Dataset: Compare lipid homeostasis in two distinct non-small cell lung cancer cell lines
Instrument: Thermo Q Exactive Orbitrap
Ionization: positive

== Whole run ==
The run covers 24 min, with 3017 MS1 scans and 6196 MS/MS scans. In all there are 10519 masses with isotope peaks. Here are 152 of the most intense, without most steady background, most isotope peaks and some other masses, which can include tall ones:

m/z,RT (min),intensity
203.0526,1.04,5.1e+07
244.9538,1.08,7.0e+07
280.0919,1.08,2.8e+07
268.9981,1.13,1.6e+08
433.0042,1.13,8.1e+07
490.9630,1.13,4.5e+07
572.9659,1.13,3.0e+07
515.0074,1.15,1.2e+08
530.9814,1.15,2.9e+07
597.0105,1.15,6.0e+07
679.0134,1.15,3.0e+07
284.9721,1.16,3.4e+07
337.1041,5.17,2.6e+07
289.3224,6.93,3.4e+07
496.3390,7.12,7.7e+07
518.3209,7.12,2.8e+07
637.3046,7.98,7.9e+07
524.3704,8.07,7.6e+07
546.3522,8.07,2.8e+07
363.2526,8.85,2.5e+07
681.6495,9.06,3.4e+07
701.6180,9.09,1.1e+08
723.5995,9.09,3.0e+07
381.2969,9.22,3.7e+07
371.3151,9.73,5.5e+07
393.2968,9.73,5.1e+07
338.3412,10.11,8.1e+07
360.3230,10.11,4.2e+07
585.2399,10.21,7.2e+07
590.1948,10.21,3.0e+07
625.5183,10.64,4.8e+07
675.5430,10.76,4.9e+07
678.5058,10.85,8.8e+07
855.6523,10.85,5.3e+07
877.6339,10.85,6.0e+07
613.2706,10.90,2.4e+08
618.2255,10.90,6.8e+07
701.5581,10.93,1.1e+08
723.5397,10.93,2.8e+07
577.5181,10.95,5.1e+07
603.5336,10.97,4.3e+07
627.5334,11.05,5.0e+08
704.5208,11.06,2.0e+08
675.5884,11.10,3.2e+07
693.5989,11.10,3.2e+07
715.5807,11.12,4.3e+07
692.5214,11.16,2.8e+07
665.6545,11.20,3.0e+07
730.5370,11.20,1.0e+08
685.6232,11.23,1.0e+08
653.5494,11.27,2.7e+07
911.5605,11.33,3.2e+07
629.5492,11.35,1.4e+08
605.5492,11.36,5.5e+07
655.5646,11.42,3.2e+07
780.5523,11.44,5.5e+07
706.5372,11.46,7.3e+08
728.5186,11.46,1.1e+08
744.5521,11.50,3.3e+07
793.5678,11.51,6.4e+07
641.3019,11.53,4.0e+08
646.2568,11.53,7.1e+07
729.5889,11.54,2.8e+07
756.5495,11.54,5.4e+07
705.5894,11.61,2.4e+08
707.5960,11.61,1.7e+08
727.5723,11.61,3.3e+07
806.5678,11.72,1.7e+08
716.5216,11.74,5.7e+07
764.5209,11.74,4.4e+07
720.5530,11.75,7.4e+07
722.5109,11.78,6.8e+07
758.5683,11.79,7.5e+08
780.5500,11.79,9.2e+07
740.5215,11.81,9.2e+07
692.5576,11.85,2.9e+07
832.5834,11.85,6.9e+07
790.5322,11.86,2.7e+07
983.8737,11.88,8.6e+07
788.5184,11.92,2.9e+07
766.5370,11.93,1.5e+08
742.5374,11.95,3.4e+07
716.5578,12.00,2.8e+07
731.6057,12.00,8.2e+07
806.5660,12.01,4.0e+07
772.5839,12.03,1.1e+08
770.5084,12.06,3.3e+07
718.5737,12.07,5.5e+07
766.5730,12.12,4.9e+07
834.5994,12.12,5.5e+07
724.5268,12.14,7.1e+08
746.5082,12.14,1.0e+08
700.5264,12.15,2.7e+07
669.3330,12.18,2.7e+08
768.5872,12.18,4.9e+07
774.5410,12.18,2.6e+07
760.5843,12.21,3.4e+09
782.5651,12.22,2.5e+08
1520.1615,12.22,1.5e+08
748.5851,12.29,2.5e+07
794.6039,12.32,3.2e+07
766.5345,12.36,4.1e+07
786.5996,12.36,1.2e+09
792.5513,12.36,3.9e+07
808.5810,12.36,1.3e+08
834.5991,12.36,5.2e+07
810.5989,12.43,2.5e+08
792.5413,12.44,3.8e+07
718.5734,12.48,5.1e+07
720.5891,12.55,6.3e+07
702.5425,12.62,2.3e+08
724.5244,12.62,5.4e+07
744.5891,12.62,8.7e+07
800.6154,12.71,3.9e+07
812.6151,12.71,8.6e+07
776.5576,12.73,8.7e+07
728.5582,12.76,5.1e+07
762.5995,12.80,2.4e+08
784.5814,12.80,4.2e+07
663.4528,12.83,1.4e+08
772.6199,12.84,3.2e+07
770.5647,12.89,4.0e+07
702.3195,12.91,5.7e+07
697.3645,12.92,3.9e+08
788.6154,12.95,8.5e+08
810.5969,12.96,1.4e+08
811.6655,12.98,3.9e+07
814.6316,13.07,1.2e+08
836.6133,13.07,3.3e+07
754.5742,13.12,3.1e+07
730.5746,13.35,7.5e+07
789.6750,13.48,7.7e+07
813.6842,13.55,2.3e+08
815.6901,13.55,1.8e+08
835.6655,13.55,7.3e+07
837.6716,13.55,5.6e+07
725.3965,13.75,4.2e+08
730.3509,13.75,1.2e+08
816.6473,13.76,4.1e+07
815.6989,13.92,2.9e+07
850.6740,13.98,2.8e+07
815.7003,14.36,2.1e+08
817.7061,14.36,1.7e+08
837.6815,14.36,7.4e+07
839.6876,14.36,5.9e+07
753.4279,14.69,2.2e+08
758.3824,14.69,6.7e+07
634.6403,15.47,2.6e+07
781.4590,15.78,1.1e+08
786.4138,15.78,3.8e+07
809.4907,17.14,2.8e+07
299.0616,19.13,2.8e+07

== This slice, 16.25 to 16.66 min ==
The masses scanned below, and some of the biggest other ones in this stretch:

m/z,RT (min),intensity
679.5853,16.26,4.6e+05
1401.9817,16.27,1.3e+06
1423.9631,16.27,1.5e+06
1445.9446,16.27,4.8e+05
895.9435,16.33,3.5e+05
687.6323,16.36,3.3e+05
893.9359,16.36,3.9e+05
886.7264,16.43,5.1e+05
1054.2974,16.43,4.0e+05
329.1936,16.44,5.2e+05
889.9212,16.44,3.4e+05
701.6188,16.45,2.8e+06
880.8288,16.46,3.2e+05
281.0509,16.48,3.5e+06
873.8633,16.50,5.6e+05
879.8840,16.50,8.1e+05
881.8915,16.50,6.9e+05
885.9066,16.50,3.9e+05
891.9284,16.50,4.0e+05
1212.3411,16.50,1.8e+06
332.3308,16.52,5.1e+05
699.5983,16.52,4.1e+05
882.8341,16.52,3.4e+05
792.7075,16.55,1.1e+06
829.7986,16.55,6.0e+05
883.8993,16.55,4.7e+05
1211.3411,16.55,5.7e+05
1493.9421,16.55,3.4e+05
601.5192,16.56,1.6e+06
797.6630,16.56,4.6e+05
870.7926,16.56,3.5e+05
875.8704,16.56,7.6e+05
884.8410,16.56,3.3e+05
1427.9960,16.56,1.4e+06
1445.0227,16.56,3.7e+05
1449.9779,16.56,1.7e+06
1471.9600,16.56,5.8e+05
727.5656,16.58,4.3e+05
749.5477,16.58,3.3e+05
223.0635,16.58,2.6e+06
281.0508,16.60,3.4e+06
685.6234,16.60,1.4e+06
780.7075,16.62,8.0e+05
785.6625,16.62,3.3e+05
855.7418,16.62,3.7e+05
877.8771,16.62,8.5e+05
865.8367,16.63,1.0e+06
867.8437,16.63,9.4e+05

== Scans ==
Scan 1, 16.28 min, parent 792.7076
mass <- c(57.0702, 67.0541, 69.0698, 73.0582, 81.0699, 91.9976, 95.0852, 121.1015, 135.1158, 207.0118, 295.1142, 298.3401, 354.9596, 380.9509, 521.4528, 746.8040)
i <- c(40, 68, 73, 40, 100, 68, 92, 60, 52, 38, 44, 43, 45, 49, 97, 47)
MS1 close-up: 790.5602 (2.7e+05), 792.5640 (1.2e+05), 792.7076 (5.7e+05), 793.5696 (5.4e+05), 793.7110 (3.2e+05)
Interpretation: The ion is C49H94NO6+. Estimated probability 1.00. Class: Glycerolipids.
Peak formulas, by exact mass: 135.1158 C10H15+; 121.1015 C9H13+; 95.0852 C7H11+; 81.0699 C6H9+; 69.0698 C5H9+; 67.0541 C5H7+; 57.0702 C4H9+

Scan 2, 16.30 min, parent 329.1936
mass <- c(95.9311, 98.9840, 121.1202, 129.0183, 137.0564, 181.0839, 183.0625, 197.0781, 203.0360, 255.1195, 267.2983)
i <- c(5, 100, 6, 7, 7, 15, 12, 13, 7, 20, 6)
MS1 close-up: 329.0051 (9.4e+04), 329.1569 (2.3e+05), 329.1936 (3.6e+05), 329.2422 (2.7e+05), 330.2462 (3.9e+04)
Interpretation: By mass alone: 129.0183 C5H5O4+. Formula candidates: C15H30NaO6+, score 0.08. The spectrum may be mixed.

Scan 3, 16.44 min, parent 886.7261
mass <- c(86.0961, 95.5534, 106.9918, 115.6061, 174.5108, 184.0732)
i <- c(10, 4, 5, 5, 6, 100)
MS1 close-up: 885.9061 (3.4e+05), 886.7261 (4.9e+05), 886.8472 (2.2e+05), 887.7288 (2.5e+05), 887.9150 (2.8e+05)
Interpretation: Likely the lipid PC 43:1 (C51H100NO8P, [M+H]+). Estimated probability 0.81.
Peak formulas, by exact mass: 184.0732 C5H15NO4P+; 86.0961 C5H12N+

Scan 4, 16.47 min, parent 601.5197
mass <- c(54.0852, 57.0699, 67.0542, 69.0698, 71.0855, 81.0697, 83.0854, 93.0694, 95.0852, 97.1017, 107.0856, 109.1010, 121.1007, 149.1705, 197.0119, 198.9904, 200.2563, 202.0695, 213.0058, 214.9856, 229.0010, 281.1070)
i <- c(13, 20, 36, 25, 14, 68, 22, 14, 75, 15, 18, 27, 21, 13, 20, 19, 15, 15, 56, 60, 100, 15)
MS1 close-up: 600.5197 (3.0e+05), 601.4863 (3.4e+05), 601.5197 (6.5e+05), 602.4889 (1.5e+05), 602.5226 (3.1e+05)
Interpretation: The ion is C39H69O4+. Estimated probability 0.96. Class: Glycerolipids. A better scan would help confirm this.
Peak formulas, by exact mass: 121.1007 C9H13+; 109.1010 C8H13+; 107.0856 C8H11+; 97.1017 C7H13+; 95.0852 C7H11+; 93.0694 C7H9+; 83.0854 C6H11+; 81.0697 C6H9+; 71.0855 C5H11+; 69.0698 C5H9+; 67.0542 C5H7+; 57.0699 C4H9+

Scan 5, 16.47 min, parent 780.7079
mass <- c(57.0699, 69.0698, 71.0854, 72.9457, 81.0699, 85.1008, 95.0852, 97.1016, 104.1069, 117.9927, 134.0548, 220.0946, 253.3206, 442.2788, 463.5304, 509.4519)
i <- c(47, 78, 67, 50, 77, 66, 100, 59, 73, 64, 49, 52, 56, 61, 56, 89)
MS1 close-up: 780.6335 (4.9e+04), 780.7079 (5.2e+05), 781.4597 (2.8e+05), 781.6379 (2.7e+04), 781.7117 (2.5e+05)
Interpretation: The ion is C48H94NO6+. Estimated probability 0.98. Class: Glycerolipids. A better scan would help confirm this.
Peak formulas, by exact mass: 97.1016 C7H13+; 95.0852 C7H11+; 85.1008 C6H13+; 81.0699 C6H9+; 71.0854 C5H11+; 69.0698 C5H9+; 57.0699 C4H9+

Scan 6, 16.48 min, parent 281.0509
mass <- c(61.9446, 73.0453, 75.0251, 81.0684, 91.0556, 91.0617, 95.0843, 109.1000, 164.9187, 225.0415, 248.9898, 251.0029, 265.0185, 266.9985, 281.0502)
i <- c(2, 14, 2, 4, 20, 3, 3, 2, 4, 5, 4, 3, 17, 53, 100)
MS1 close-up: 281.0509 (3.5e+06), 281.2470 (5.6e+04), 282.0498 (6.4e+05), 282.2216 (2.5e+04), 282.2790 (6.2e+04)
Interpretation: Likely siloxane background ion. Estimated probability 0.95.

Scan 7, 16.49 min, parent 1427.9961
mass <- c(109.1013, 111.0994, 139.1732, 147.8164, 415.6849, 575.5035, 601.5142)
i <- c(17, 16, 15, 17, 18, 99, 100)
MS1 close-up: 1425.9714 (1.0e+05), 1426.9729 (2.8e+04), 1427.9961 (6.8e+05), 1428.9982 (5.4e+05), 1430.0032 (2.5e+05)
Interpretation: The ion is C79H145O17P2+. A better scan would help confirm this. Some main peaks are unassigned, so the spectrum may be mixed.

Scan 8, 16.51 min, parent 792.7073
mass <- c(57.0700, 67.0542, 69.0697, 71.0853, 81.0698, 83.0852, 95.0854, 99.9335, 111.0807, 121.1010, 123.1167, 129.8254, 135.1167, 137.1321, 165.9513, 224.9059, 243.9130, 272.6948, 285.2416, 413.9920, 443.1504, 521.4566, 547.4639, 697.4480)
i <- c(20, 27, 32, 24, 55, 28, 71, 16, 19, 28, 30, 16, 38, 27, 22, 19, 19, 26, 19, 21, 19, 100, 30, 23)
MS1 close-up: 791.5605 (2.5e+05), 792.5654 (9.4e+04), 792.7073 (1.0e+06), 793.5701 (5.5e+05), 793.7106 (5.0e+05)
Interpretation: Likely formula C49H90O6 ([M+NH4]+, ion C49H94NO6+). Estimated probability 1.00. Class: Glycerolipids.
Peak formulas, by exact mass: 521.4566 C33H61O4+; 285.2416 C17H33O3+; 137.1321 C10H17+; 135.1167 C10H15+; 123.1167 C9H15+; 121.1010 C9H13+; 111.0807 C7H11O+; 95.0854 C7H11+; 83.0852 C6H11+; 81.0698 C6H9+; 71.0853 C5H11+; 69.0697 C5H9+; 67.0542 C5H7+; 57.0700 C4H9+

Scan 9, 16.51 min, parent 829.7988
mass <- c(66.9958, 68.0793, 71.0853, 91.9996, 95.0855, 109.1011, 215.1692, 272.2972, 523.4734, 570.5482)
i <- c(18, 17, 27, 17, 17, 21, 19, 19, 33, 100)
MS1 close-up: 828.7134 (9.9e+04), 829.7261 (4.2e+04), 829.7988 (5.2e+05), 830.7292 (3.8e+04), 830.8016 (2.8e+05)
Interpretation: By mass alone: 109.1011 C8H13+, 95.0855 C7H11+, 71.0853 C5H11+.

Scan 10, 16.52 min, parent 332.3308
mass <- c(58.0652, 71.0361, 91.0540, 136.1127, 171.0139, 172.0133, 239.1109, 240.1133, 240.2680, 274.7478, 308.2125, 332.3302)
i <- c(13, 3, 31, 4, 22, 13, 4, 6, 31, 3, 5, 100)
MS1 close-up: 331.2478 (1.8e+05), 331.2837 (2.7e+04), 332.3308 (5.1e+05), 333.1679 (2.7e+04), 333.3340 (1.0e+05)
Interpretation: [M]+ of C23H42N: Benzyl-dimethyl-tetradecylammonium, CCCCCCCCCCCCCC[N+](C)(C)Cc1ccccc1, or an isomer much like it. Estimated probability 0.98. Class: Benzene and substituted derivatives.
Chance of each structure for C23H42N [M]+: Benzyl-dimethyl-tetradecylammonium, CCCCCCCCCCCCCC[N+](C)(C)Cc1ccccc1, p=0.48; not listed, p=0.52
Peak formulas, by exact mass: 332.3302 precursor; 240.2680 C16H34N+ (C7H8 lost); 136.1127 C9H14N+; 91.0540 C7H7+; 58.0652 C3H8N+

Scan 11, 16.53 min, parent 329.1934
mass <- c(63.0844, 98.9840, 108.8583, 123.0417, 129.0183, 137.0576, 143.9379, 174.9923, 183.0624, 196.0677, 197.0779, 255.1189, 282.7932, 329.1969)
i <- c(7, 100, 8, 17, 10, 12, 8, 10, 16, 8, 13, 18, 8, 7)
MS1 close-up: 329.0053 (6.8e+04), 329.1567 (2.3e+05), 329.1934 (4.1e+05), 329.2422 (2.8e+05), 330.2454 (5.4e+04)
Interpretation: By mass alone: 129.0183 C5H5O4+. Formula candidates: C15H30NaO6+, score 0.24. The spectrum may be mixed.

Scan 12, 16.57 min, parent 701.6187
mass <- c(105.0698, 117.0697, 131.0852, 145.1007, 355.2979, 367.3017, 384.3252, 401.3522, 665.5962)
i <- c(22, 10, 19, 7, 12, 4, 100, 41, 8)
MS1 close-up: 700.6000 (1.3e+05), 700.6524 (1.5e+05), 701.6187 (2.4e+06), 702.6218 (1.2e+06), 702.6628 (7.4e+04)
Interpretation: Ion formula probably C44H81N2O4+. Estimated probability 0.67. Class: Fatty Acyls.
Chance of each structure for C44H80N2O4 [M+H]+: CCCCCCC(O)CCCCCCCCCCC(=O)NCc1cccc(CNC(=O)CCCCCCCCCCC(O)CCCCCC)c1, p=0.47; not listed, p=0.53
Peak formulas, by exact mass: 665.5962 C44H77N2O2+ (2 H2O lost); 401.3522 C26H45N2O+; 384.3252 C26H42NO+; 355.2979 C25H39O+; 145.1007 C11H13+; 131.0852 C10H11+; 117.0697 C9H9+; 105.0698 C8H9+

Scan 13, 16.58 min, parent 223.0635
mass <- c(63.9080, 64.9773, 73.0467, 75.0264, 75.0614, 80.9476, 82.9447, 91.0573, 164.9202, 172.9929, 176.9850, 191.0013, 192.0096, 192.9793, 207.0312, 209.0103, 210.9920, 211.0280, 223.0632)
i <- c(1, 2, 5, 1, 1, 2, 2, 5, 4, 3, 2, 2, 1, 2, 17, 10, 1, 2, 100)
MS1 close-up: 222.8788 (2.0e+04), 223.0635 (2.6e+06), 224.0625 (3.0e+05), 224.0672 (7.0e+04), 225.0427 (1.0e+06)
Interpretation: Likely siloxane background ion. Estimated probability 0.95.

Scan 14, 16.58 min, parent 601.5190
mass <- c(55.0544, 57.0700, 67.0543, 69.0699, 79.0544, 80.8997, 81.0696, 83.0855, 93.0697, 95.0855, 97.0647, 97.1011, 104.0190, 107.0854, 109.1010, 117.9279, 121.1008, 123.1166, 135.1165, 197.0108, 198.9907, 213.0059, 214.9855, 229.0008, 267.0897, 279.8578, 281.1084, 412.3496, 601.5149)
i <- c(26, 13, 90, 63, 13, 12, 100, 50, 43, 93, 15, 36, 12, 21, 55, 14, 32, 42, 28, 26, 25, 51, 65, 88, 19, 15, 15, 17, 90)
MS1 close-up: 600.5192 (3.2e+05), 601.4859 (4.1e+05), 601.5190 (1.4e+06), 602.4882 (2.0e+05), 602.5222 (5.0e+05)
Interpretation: By mass alone: 135.1165 C10H15+, 123.1166 C9H15+, 121.1008 C9H13+, 109.1010 C8H13+, 107.0854 C8H11+, 97.1011 C7H13+, 97.0647 C6H9O+, 95.0855 C7H11+, 93.0697 C7H9+, 83.0855 C6H11+, 81.0696 C6H9+, 79.0544 C6H7+, 69.0699 C5H9+, 67.0543 C5H7+, 57.0700 C4H9+, 55.0544 C4H7+. Formula candidates: C39H69O4+, score 0.50.

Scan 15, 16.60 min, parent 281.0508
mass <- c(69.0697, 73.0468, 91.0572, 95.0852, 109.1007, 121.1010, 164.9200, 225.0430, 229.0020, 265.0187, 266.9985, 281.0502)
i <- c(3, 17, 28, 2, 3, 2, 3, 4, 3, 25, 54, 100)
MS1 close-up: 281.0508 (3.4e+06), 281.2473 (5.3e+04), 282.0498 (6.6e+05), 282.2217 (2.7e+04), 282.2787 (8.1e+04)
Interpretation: Likely siloxane background ion. Estimated probability 0.95.

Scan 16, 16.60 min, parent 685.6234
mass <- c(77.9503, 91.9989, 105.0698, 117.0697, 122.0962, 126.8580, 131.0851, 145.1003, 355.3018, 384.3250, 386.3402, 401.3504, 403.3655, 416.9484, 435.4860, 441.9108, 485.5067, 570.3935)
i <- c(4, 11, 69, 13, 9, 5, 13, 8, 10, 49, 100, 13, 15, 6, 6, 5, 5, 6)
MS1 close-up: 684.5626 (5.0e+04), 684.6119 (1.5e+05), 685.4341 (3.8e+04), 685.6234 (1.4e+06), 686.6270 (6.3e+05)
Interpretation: Ion formula probably C44H81N2O3+. Estimated probability 0.67.
Chance of each structure for C44H80N2O3 [M+H]+: CCCCCCCCCCCCCCCCCC(=O)NCc1cccc(CNC(=O)CCCCCCCCCCC(O)CCCCCC)c1, p=0.15; CCCCCCCCCCCCCCCCCC(=O)NCc1ccc(CNC(=O)CCCCCCCCCCC(O)CCCCCC)cc1 (in silico), p=0.04; not listed, p=0.81
Peak formulas, by exact mass: 485.5067 C35H65+; 401.3504 C26H45N2O+; 386.3402 C26H44NO+; 384.3250 C26H42NO+; 145.1003 C11H13+; 131.0851 C10H11+; 122.0962 C8H12N+; 117.0697 C9H9+; 105.0698 C8H9+

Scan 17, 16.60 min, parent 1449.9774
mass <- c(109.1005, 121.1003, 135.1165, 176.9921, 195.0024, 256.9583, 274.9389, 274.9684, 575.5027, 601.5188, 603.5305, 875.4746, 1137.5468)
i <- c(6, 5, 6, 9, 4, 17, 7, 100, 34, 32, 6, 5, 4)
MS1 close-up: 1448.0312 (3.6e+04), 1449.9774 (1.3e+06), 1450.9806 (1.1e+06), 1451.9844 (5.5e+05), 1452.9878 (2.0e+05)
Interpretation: Comes out with scan 7, and the two masses fit one molecule, C79H144O17P2, as [M+H]+ there and [M+Na]+ here. The ion is then C79H144NaO17P2+.
Peak formulas, by exact mass: 274.9684 C3H10NaO9P2+; 256.9583 C3H8NaO8P2+; 195.0024 C3H9NaO6P+; 176.9921 C3H7NaO5P+; 135.1165 C10H15+; 121.1003 C9H13+; 109.1005 C8H13+

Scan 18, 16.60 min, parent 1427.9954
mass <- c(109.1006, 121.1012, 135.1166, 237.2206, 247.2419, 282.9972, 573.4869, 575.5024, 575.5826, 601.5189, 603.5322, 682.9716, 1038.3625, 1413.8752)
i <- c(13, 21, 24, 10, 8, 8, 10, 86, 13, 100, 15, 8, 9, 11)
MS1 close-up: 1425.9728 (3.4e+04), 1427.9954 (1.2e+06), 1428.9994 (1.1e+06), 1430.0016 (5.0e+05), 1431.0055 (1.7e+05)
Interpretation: Ion formula probably C79H145O17P2+. Some main peaks are unassigned, so the spectrum may be mixed.

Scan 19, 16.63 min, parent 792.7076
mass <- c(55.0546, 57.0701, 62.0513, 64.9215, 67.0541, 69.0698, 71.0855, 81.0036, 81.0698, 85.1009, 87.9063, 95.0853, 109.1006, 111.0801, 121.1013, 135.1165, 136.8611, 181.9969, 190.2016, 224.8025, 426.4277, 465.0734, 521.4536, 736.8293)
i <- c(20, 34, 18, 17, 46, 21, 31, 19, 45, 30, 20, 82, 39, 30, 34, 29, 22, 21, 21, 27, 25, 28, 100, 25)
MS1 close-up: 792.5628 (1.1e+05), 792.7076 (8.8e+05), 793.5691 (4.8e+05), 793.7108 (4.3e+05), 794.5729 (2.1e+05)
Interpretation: Ion formula probably C49H94NO6+.
Peak formulas, by exact mass: 521.4536 C33H61O4+; 135.1165 C10H15+; 121.1013 C9H13+; 111.0801 C7H11O+; 109.1006 C8H13+; 95.0853 C7H11+; 85.1009 C6H13+; 81.0698 C6H9+; 71.0855 C5H11+; 69.0698 C5H9+; 67.0541 C5H7+; 57.0701 C4H9+; 55.0546 C4H7+

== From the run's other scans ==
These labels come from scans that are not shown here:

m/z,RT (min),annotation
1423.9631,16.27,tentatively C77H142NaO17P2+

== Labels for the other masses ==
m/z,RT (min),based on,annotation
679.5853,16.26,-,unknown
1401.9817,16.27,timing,probably [M+H]+ of the molecule that gives 1423.9631 (tentatively C77H142O17P2)
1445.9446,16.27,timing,probably [M+2Na-H]+ of the molecule that gives 1423.9631 (tentatively C77H142O17P2)
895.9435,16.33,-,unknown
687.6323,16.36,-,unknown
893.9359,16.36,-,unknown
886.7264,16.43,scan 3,"likely PC 43:1, C51H100NO8P [M+H]+"
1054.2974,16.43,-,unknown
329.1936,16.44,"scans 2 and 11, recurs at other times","unknown (perhaps background, or a peak's tail)"
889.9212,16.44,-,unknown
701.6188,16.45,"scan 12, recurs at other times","tentatively C44H81N2O4+ (perhaps background, or a peak's tail)"
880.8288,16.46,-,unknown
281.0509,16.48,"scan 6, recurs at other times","probably a siloxane background ion (perhaps background, or a peak's tail)"
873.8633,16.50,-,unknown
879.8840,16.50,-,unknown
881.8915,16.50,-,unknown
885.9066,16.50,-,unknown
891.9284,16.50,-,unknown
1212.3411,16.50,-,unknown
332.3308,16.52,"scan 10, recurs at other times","Benzyl-dimethyl-tetradecylammonium or an isomer, C23H42N [M]+, usually a lab contaminant (perhaps background, or a peak's tail)"
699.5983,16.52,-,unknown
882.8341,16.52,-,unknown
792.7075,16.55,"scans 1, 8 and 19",probably C49H90O6 [M+NH4]+
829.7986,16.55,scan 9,unknown
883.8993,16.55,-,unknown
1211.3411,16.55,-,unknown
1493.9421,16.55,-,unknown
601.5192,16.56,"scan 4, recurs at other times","probably C39H69O4+ (perhaps background, or a peak's tail)"
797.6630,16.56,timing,probably [M+Na]+ of the molecule that gives 792.7075 (C49H90O6)
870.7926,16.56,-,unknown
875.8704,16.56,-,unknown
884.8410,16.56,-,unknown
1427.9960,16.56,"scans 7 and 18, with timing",probably [M+H]+ of the molecule that gives 1449.9779 (tentatively C79H144O17P2)
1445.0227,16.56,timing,probably [M+NH4]+ of the molecule that gives 1449.9779 (tentatively C79H144O17P2)
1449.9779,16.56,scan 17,"tentatively C79H144NaO17P2+, which with 1427.9960, 1445.0227 and 1471.9600 fits [M+Na]+ of C79H144O17P2"
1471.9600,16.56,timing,probably [M+2Na-H]+ of the molecule that gives 1449.9779 (tentatively C79H144O17P2)
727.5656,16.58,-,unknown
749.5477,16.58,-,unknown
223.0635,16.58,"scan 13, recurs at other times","probably a siloxane background ion (perhaps background, or a peak's tail)"
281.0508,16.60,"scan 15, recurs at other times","probably a siloxane background ion (perhaps background, or a peak's tail)"
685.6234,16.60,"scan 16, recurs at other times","tentatively C44H81N2O3+ (perhaps background, or a peak's tail)"
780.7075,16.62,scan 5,probably C48H94NO6+
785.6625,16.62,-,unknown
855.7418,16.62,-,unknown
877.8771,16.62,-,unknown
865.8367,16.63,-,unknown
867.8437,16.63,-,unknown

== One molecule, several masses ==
- At 16.27 min, 3 masses probably come from one molecule, C77H142O17P2: 1423.9631 [M+Na]+, 1401.9817 [M+H]+ and 1445.9446 [M+2Na-H]+.
- At 16.55 min, 2 masses probably come from one molecule, C49H90O6: 792.7075 [M+NH4]+ and 797.6630 [M+Na]+.
- At 16.56 min, 4 masses probably come from one molecule, C79H144O17P2: 1449.9779 [M+Na]+, 1427.9960 [M+H]+, 1445.0227 [M+NH4]+ and 1471.9600 [M+2Na-H]+.